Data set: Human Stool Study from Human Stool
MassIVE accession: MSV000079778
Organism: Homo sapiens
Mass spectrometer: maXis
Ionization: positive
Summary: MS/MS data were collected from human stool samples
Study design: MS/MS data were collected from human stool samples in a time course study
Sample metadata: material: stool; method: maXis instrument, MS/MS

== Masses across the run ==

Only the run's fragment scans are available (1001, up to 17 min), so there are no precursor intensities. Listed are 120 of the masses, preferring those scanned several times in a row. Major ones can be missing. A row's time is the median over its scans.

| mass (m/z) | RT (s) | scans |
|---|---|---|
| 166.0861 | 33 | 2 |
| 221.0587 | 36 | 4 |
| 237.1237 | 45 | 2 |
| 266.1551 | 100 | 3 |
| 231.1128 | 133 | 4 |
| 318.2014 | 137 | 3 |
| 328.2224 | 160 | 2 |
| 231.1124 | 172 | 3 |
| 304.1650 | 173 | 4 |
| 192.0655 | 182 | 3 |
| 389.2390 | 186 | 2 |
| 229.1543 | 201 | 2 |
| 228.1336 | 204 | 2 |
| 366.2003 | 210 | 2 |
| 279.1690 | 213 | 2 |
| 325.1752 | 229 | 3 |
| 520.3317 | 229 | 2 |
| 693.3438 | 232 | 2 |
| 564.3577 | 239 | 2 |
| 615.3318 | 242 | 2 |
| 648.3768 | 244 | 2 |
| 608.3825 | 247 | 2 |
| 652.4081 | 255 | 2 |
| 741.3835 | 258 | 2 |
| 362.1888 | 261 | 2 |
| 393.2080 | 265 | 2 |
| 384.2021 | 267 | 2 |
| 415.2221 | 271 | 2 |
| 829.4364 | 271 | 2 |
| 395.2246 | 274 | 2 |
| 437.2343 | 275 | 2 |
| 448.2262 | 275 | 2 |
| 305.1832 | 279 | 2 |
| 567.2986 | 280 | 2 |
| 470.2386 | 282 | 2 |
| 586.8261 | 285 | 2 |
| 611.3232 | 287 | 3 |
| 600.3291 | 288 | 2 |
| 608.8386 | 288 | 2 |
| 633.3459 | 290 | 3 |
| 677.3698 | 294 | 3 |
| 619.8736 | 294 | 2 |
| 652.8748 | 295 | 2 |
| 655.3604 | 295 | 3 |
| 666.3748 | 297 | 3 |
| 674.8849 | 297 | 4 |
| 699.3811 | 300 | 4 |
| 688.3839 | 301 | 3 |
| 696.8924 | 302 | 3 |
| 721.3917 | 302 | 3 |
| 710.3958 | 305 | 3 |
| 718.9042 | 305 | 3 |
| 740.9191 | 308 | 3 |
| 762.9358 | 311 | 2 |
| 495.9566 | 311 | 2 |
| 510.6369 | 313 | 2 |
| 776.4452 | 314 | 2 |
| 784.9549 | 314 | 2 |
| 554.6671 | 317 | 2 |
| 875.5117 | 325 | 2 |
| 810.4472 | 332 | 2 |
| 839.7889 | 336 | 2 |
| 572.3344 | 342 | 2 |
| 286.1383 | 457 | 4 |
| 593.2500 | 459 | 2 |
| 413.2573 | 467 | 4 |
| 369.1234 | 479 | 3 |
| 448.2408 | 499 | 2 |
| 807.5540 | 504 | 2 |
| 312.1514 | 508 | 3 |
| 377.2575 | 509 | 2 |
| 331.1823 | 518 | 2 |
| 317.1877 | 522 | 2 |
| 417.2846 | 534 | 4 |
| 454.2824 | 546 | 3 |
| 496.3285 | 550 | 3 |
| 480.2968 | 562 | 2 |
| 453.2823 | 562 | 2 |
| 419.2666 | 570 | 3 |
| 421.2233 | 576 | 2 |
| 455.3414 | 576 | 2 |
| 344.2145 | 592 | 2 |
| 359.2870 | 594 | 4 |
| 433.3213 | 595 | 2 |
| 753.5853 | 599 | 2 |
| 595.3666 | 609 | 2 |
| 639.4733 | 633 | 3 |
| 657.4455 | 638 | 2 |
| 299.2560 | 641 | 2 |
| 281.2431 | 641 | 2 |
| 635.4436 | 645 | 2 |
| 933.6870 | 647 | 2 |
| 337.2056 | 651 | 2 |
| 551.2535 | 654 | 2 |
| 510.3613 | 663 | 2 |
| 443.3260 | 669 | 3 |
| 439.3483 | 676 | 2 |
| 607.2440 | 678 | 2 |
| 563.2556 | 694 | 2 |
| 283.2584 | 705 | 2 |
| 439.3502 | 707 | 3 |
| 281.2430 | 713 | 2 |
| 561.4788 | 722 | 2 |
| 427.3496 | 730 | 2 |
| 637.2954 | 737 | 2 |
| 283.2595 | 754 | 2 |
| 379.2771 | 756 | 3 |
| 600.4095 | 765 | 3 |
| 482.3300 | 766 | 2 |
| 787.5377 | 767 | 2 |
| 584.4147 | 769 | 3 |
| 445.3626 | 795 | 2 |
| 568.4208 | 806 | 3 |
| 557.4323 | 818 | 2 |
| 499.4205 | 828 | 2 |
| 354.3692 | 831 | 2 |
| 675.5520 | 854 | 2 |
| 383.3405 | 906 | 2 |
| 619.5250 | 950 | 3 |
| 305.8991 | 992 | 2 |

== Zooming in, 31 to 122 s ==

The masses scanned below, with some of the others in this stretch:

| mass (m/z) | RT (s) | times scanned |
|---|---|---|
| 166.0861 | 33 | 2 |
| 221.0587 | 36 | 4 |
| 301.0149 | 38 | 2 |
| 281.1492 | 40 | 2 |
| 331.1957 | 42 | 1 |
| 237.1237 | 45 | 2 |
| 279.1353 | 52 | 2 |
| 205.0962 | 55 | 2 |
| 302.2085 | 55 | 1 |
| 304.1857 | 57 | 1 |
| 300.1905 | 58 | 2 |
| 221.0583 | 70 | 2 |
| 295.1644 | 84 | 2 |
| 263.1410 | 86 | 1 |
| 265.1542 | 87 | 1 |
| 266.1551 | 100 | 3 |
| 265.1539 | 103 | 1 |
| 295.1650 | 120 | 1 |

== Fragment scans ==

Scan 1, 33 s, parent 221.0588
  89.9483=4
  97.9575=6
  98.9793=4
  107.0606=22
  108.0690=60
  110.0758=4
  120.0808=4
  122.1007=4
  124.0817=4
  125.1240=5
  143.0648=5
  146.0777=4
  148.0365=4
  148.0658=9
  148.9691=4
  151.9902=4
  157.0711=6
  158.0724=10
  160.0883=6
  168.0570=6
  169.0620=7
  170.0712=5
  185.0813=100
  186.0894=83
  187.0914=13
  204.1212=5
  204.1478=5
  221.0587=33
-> Ion C10H10ClN4+, likely [M+H]+ of C10H9ClN4; structure open.
Structure candidates for C10H9ClN4 [M+H]+, most likely first: 4-N-(6-chloropyridazin-3-yl)benzene-1,4-diamine, Nc1ccc(Nc2ccc(Cl)nn2)cc1: 0.22 | other: 0.78
Peak assignments: 221.0587: precursor | 185.0813: C10H9N4+ (HCl lost) | 170.0712: C10H8N3+ (H2ClN lost) | 160.0883: C9H10N3+ (CClN lost) | 158.0724: C9H8N3+ (CH2ClN lost) | 120.0808: C8H10N+ | 107.0606: C6H7N2+

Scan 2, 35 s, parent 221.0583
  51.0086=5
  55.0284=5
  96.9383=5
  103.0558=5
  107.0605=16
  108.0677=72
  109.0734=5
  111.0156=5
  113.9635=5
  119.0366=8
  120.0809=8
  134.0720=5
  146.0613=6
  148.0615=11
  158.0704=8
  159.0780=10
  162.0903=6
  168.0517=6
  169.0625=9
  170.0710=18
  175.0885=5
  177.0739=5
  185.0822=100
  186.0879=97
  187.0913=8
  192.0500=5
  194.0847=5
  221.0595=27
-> Ion C10H10ClN4+, likely [M+H]+ of C10H9ClN4; structure open. This scan alone may not settle the call.
Structure candidates for C10H9ClN4 [M+H]+, most likely first: 4-N-(6-chloropyridazin-3-yl)benzene-1,4-diamine, Nc1ccc(Nc2ccc(Cl)nn2)cc1: 0.26 | 4-N-(5-chloropyrimidin-2-yl)benzene-1,4-diamine, Nc1ccc(Nc2ncc(Cl)cn2)cc1: 0.04 | Nc1ccc(Nc2nccc(Cl)n2)cc1 (in silico): 0.03 | other: 0.67
Peak assignments: 221.0595: precursor | 185.0822: C10H9N4+ (HCl lost) | 170.0710: C10H8N3+ (H2ClN lost) | 158.0704: C9H8N3+ (CH2ClN lost) | 134.0720: C7H8N3+ (C3H2ClN lost) | 120.0809: C8H10N+ | 107.0605: C6H7N2+ | 103.0558: C8H7+ | 55.0284: C2H3N2+

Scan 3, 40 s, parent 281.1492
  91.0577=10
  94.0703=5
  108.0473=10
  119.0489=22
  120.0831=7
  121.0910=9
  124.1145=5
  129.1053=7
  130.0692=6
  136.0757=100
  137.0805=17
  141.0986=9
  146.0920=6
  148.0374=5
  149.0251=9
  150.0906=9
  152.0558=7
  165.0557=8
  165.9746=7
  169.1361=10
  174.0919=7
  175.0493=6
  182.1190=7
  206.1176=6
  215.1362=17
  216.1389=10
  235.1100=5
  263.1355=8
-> Ion C14H21N2O4+, likely [M+H]+ of C14H20N2O4; structure open.
Peak assignments: 235.1100: C12H15N2O3+ (C2H6O lost) | 206.1176: C12H16NO2+ (C2H5NO2 lost) | 182.1190: C10H16NO2+ (C4H5NO2 lost) | 174.0919: C11H12NO+ | 165.0557: C9H9O3+ | 150.0906: C9H12NO+ | 149.0251: C8H5O3+ | 136.0757: C8H10NO+ | 119.0489: C8H7O+

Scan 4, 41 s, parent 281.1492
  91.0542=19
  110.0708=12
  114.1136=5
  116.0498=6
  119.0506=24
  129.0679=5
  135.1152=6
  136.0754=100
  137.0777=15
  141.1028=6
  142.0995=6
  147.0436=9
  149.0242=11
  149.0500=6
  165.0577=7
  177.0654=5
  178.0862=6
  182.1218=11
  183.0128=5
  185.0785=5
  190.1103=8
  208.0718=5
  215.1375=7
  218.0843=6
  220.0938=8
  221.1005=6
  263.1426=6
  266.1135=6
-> Ion C14H21N2O4+, likely [M+H]+ of C14H20N2O4; structure open.
Peak assignments: 215.1375: C10H19N2O3+ (C4H2O lost) | 178.0862: C10H12NO2+ | 177.0654: C9H9N2O2+ | 149.0242: C8H5O3+ | 147.0436: C9H7O2+ | 141.1028: C7H13N2O+ | 136.0754: C8H10NO+ | 135.1152: C10H15+ | 119.0506: C8H7O+ | 116.0498: C8H6N+ | 91.0542: C7H7+

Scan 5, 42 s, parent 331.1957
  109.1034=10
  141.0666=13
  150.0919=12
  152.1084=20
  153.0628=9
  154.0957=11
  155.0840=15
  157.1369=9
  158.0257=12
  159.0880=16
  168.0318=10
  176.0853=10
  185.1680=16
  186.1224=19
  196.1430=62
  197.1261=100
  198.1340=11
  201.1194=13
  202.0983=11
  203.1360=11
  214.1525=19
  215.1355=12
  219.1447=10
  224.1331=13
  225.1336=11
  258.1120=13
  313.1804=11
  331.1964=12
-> Ion C14H27N4O5+, likely [M+H]+ of C14H26N4O5; structure open. This scan alone may not settle the call.
Structure candidates for C14H26N4O5 [M+H]+, most likely first: Gln-Leu-Ala, CC(C)CC(NC(=O)C(N)CCC(N)=O)C(=O)NC(C)C(=O)O: 0.32 | Gln-Ile-Ala, CCC(C)C(NC(=O)C(N)CCC(N)=O)C(=O)NC(C)C(=O)O: 0.08 | other: 0.60
Peak assignments: 331.1964: precursor | 225.1336: C10H17N4O2+ | 219.1447: C8H19N4O3+ | 202.0983: C11H12N3O+ | 197.1261: C5H17N4O4+ | 196.1430: C10H18N3O+ | 186.1224: C8H16N3O2+ | 159.0880: C5H11N4O2+ | 155.0840: C12H11+ | 154.0957: C7H12N3O+ | 152.1084: C9H14NO+ | 150.0919: C9H12NO+ | 141.0666: C6H9N2O2+

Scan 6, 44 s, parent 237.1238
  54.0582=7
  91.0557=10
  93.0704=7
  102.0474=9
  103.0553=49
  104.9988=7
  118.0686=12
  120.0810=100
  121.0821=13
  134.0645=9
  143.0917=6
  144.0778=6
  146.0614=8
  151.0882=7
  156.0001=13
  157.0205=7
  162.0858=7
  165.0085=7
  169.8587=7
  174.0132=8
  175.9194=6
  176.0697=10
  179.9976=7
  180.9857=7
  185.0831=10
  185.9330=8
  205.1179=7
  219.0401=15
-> Ion C12H17N2O3+, likely [M+H]+ of C12H16N2O3; structure open.
Peak assignments: 176.0697: C10H10NO2+ (C2H7NO lost) | 151.0882: C8H11N2O+ (C4H6O2 lost) | 146.0614: C9H8NO+ (C3H9NO2 lost) | 120.0810: C8H10N+ | 103.0553: C8H7+ | 93.0704: C7H9+ | 91.0557: C7H7+

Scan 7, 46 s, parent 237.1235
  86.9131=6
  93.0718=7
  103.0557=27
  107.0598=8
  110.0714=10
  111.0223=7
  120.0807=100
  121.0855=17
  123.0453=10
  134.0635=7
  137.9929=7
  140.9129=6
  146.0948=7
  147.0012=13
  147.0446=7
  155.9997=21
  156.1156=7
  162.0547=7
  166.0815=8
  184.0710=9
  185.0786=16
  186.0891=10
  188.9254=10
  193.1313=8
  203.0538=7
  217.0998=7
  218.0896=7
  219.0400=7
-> Ion C12H17N2O3+, likely [M+H]+ of C12H16N2O3; structure open.
Structure candidates for C12H16N2O3 [M+H]+, most likely first: beta-Ala-Phe, NCCC(=O)NC(Cc1ccccc1)C(=O)O: 0.11 | 2-(ethylcarbamoylamino)-3-phenylpropanoic acid, CCNC(=O)NC(Cc1ccccc1)C(=O)O: 0.04 | other: 0.85
Peak assignments: 193.1313: C11H17N2O+ (CO2 lost) | 162.0547: C9H8NO2+ (C3H9NO lost) | 147.0446: C9H7O2+ (C3H10N2O lost) | 146.0948: C10H12N+ (C2H5NO3 lost) | 123.0453: C7H7O2+ | 120.0807: C8H10N+ | 107.0598: C6H7N2+ | 103.0557: C8H7+ | 93.0718: C7H9+

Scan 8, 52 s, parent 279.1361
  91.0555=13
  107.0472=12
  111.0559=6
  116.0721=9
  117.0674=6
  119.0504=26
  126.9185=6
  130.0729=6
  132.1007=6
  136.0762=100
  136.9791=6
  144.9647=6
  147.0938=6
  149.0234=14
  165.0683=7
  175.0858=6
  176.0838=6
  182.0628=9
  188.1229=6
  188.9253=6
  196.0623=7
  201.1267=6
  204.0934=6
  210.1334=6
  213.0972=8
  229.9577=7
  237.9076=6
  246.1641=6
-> Best ion formula, uncertain: C14H19N2O4+. This scan alone may not settle the call.
Peak assignments: 196.0623: C9H10NO4+ (C5H9N lost) | 175.0858: C10H11N2O+ | 165.0683: C13H9+ | 149.0234: C8H5O3+ | 136.0762: C8H10NO+ | 132.1007: C6H14NO2+ | 119.0504: C8H7O+ | 117.0674: C4H9N2O2+ | 116.0721: C5H10NO2+ | 111.0559: C5H7N2O+ | 91.0555: C7H7+

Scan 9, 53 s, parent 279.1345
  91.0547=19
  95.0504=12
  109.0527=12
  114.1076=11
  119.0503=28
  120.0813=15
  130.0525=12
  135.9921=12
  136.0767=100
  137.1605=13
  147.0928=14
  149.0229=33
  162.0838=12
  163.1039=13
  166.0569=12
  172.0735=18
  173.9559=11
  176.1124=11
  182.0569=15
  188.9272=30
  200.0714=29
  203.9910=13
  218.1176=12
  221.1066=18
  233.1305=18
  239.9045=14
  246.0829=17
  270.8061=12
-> Ion C14H19N2O4+, likely [M+H]+ of C14H18N2O4; structure open. This scan alone may not settle the call.
Peak assignments: 233.1305: C13H17N2O2+ (CH2O2 lost) | 218.1176: C13H16NO2+ (CH3NO2 lost) | 200.0714: C12H10NO2+ | 149.0229: C8H5O3+ | 147.0928: C9H11N2+ | 136.0767: C8H10NO+ | 120.0813: C8H10N+ | 119.0503: C8H7O+ | 95.0504: C6H7O+ | 91.0547: C7H7+

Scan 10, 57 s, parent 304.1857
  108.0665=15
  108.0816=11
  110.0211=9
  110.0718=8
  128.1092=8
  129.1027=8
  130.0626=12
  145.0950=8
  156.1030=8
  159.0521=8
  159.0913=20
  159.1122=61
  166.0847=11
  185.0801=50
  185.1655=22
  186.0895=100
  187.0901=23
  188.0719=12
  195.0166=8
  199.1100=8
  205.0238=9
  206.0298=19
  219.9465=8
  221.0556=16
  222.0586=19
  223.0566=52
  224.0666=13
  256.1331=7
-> By mass alone: 108.0816 C7H10N+.

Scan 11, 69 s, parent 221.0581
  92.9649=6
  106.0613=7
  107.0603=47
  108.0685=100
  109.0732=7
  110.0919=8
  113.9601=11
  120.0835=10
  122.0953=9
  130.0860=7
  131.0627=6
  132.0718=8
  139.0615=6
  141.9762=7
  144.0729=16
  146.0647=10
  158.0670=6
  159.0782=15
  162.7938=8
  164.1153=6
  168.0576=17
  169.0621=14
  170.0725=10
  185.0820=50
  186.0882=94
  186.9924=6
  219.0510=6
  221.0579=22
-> Ion C10H10ClN4+, likely [M+H]+ of C10H9ClN4; structure open.
Structure candidates for C10H9ClN4 [M+H]+, most likely first: 4-N-(6-chloropyridazin-3-yl)benzene-1,4-diamine, Nc1ccc(Nc2ccc(Cl)nn2)cc1: 0.22 | other: 0.78
Peak assignments: 185.0820: C10H9N4+ (HCl lost) | 170.0725: C10H8N3+ (H2ClN lost) | 107.0603: C6H7N2+

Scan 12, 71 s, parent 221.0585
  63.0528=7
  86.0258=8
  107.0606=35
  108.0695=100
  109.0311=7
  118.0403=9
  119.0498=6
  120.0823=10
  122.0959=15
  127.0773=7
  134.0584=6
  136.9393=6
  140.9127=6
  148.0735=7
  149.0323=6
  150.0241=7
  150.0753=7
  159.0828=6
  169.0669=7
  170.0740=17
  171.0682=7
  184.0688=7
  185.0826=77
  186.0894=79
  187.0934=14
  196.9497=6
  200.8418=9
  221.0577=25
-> Ion C10H10ClN4+, likely [M+H]+ of C10H9ClN4; structure open.
Structure candidates for C10H9ClN4 [M+H]+, most likely first: 4-N-(6-chloropyridazin-3-yl)benzene-1,4-diamine, Nc1ccc(Nc2ccc(Cl)nn2)cc1: 0.22 | other: 0.78
Peak assignments: 221.0577: precursor | 185.0826: C10H9N4+ (HCl lost) | 171.0682: C9H7N4+ (CH3Cl lost) | 120.0823: C8H10N+ | 107.0606: C6H7N2+

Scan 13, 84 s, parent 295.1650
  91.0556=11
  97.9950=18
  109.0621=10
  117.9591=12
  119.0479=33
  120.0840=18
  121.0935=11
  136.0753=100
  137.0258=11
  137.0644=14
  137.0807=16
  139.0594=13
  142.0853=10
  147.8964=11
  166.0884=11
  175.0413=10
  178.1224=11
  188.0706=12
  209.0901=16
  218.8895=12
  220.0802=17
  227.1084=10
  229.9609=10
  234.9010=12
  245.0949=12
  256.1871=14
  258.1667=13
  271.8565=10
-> Tentatively Ile-Tyr, CCC(C)C(N)C(=O)NC(Cc1ccc(O)cc1)C(=O)O or a related isomer (C15H22N2O4, [M+H]+). Much of the strong signal is not assigned to this ion.

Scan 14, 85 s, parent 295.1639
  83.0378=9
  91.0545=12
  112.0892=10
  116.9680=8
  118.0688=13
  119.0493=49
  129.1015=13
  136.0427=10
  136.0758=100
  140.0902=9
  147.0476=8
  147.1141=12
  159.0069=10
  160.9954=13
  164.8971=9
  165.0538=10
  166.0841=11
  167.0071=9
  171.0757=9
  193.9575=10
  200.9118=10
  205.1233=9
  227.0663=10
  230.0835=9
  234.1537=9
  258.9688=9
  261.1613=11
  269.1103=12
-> Best ion formula, uncertain: C15H23N2O4+.
Structure candidates for C15H22N2O4 [M+H]+, most likely first: CCCC(C)NC(=O)NC(Cc1ccc(O)cc1)C(=O)O: 0.14 | 3-(4-hydroxyphenyl)-2-(pentylcarbamoylamino)propanoic acid, CCCCCNC(=O)NC(Cc1ccc(O)cc1)C(=O)O: 0.06 | CCC(CC)NC(=O)NC(Cc1ccc(O)cc1)C(=O)O: 0.04 | other: 0.76
Peak assignments: 205.1233: C13H17O2+ (C2H6N2O2 lost) | 171.0757: C7H11N2O3+ | 165.0538: C9H9O3+ | 147.1141: C6H15N2O2+ | 136.0758: C8H10NO+ | 129.1015: C6H13N2O+ | 119.0493: C8H7O+ | 91.0545: C7H7+

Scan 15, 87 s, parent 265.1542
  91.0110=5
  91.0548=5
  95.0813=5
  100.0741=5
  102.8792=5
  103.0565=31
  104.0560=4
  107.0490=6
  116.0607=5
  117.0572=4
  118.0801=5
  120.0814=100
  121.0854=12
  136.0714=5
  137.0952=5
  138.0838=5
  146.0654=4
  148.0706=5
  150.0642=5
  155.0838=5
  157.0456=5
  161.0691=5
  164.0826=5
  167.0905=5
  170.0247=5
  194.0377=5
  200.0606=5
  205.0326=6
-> Ion C14H21N2O3+, likely [M+H]+ of C14H20N2O3; structure open.
Peak assignments: 161.0691: C9H9N2O+ | 155.0838: C12H11+ | 137.0952: C9H13O+ | 120.0814: C8H10N+ | 107.0490: C7H7O+ | 100.0741: C5H10NO+ | 91.0548: C7H7+

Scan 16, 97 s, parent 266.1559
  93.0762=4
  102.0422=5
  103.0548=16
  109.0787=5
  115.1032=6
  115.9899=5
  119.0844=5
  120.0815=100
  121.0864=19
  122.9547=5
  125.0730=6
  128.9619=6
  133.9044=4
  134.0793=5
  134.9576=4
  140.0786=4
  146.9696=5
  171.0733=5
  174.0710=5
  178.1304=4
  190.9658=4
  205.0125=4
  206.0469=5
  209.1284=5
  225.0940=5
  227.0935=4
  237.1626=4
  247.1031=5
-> Best ion formula, uncertain: C14H21N2O3+. What was isolated is the M+1 isotope of that ion.

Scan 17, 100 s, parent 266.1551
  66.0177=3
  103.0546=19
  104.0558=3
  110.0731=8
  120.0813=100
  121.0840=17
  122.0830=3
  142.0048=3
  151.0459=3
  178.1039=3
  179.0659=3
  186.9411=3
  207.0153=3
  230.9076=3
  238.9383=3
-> Ion C18H20NO+, likely [M+H]+ of C18H19NO; structure open. This scan alone may not settle the call.
Peak assignments: 120.0813: C8H10N+ | 103.0546: C8H7+

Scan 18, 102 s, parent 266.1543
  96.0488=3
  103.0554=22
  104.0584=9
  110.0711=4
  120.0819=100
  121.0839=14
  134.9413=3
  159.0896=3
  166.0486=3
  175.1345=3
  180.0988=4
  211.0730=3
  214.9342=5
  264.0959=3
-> Ion C18H20NO+, likely [M+H]+ of C18H19NO; structure open. This scan alone may not settle the call.
Peak assignments: 120.0819: C8H10N+ | 103.0554: C8H7+

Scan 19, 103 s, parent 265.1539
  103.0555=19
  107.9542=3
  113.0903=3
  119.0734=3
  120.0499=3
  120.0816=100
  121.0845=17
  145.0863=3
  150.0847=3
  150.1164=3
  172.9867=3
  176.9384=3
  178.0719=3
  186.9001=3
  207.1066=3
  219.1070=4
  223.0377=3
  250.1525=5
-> Tentatively Phenylalanylvaline, CC(C)C(NC(=O)C(N)Cc1ccccc1)C(=O)O or a related isomer (C14H20N2O3, [M+H]+).
Peak assignments: 120.0816: C8H10N+ | 103.0555: C8H7+

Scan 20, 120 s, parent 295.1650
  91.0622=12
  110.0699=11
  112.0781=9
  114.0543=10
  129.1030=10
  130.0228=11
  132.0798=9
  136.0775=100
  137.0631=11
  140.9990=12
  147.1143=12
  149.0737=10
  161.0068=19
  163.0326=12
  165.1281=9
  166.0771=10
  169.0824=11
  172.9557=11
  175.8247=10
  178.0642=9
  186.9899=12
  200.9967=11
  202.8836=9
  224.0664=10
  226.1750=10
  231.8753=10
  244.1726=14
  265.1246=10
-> Best ion formula, uncertain: C15H23N2O4+.
Peak assignments: 178.0642: C13H8N+ | 165.1281: C11H17O+ | 147.1143: C6H15N2O2+ | 136.0775: C8H10NO+ | 132.0798: C9H10N+ | 129.1030: C6H13N2O+ | 114.0543: C5H8NO2+

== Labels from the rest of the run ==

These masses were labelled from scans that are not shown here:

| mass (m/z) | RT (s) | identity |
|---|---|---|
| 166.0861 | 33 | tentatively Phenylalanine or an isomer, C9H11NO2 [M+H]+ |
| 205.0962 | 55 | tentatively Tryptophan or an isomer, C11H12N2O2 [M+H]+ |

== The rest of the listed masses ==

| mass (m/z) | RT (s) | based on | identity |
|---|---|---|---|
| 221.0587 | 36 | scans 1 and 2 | probably C10H9ClN4 [M+H]+ |
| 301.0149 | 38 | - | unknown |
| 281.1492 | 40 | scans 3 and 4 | probably C14H20N2O4 [M+H]+ |
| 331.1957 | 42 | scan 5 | probably C14H26N4O5 [M+H]+ |
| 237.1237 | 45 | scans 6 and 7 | probably C12H16N2O3 [M+H]+ |
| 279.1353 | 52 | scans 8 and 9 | probably C14H18N2O4 [M+H]+ |
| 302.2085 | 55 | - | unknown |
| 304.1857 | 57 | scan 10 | unknown |
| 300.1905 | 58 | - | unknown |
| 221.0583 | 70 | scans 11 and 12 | probably C10H9ClN4 [M+H]+ |
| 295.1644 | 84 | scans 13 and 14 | tentatively Ile-Tyr or an isomer, C15H22N2O4 [M+H]+ (the spectrum may be mixed) |
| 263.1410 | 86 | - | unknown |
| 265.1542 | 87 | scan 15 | probably C14H20N2O3 [M+H]+ |
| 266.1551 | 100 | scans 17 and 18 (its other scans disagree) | probably C18H19NO [M+H]+ |
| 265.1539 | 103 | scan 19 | tentatively Phenylalanylvaline or an isomer, C14H20N2O3 [M+H]+ |
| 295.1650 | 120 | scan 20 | tentatively C15H23N2O4+ |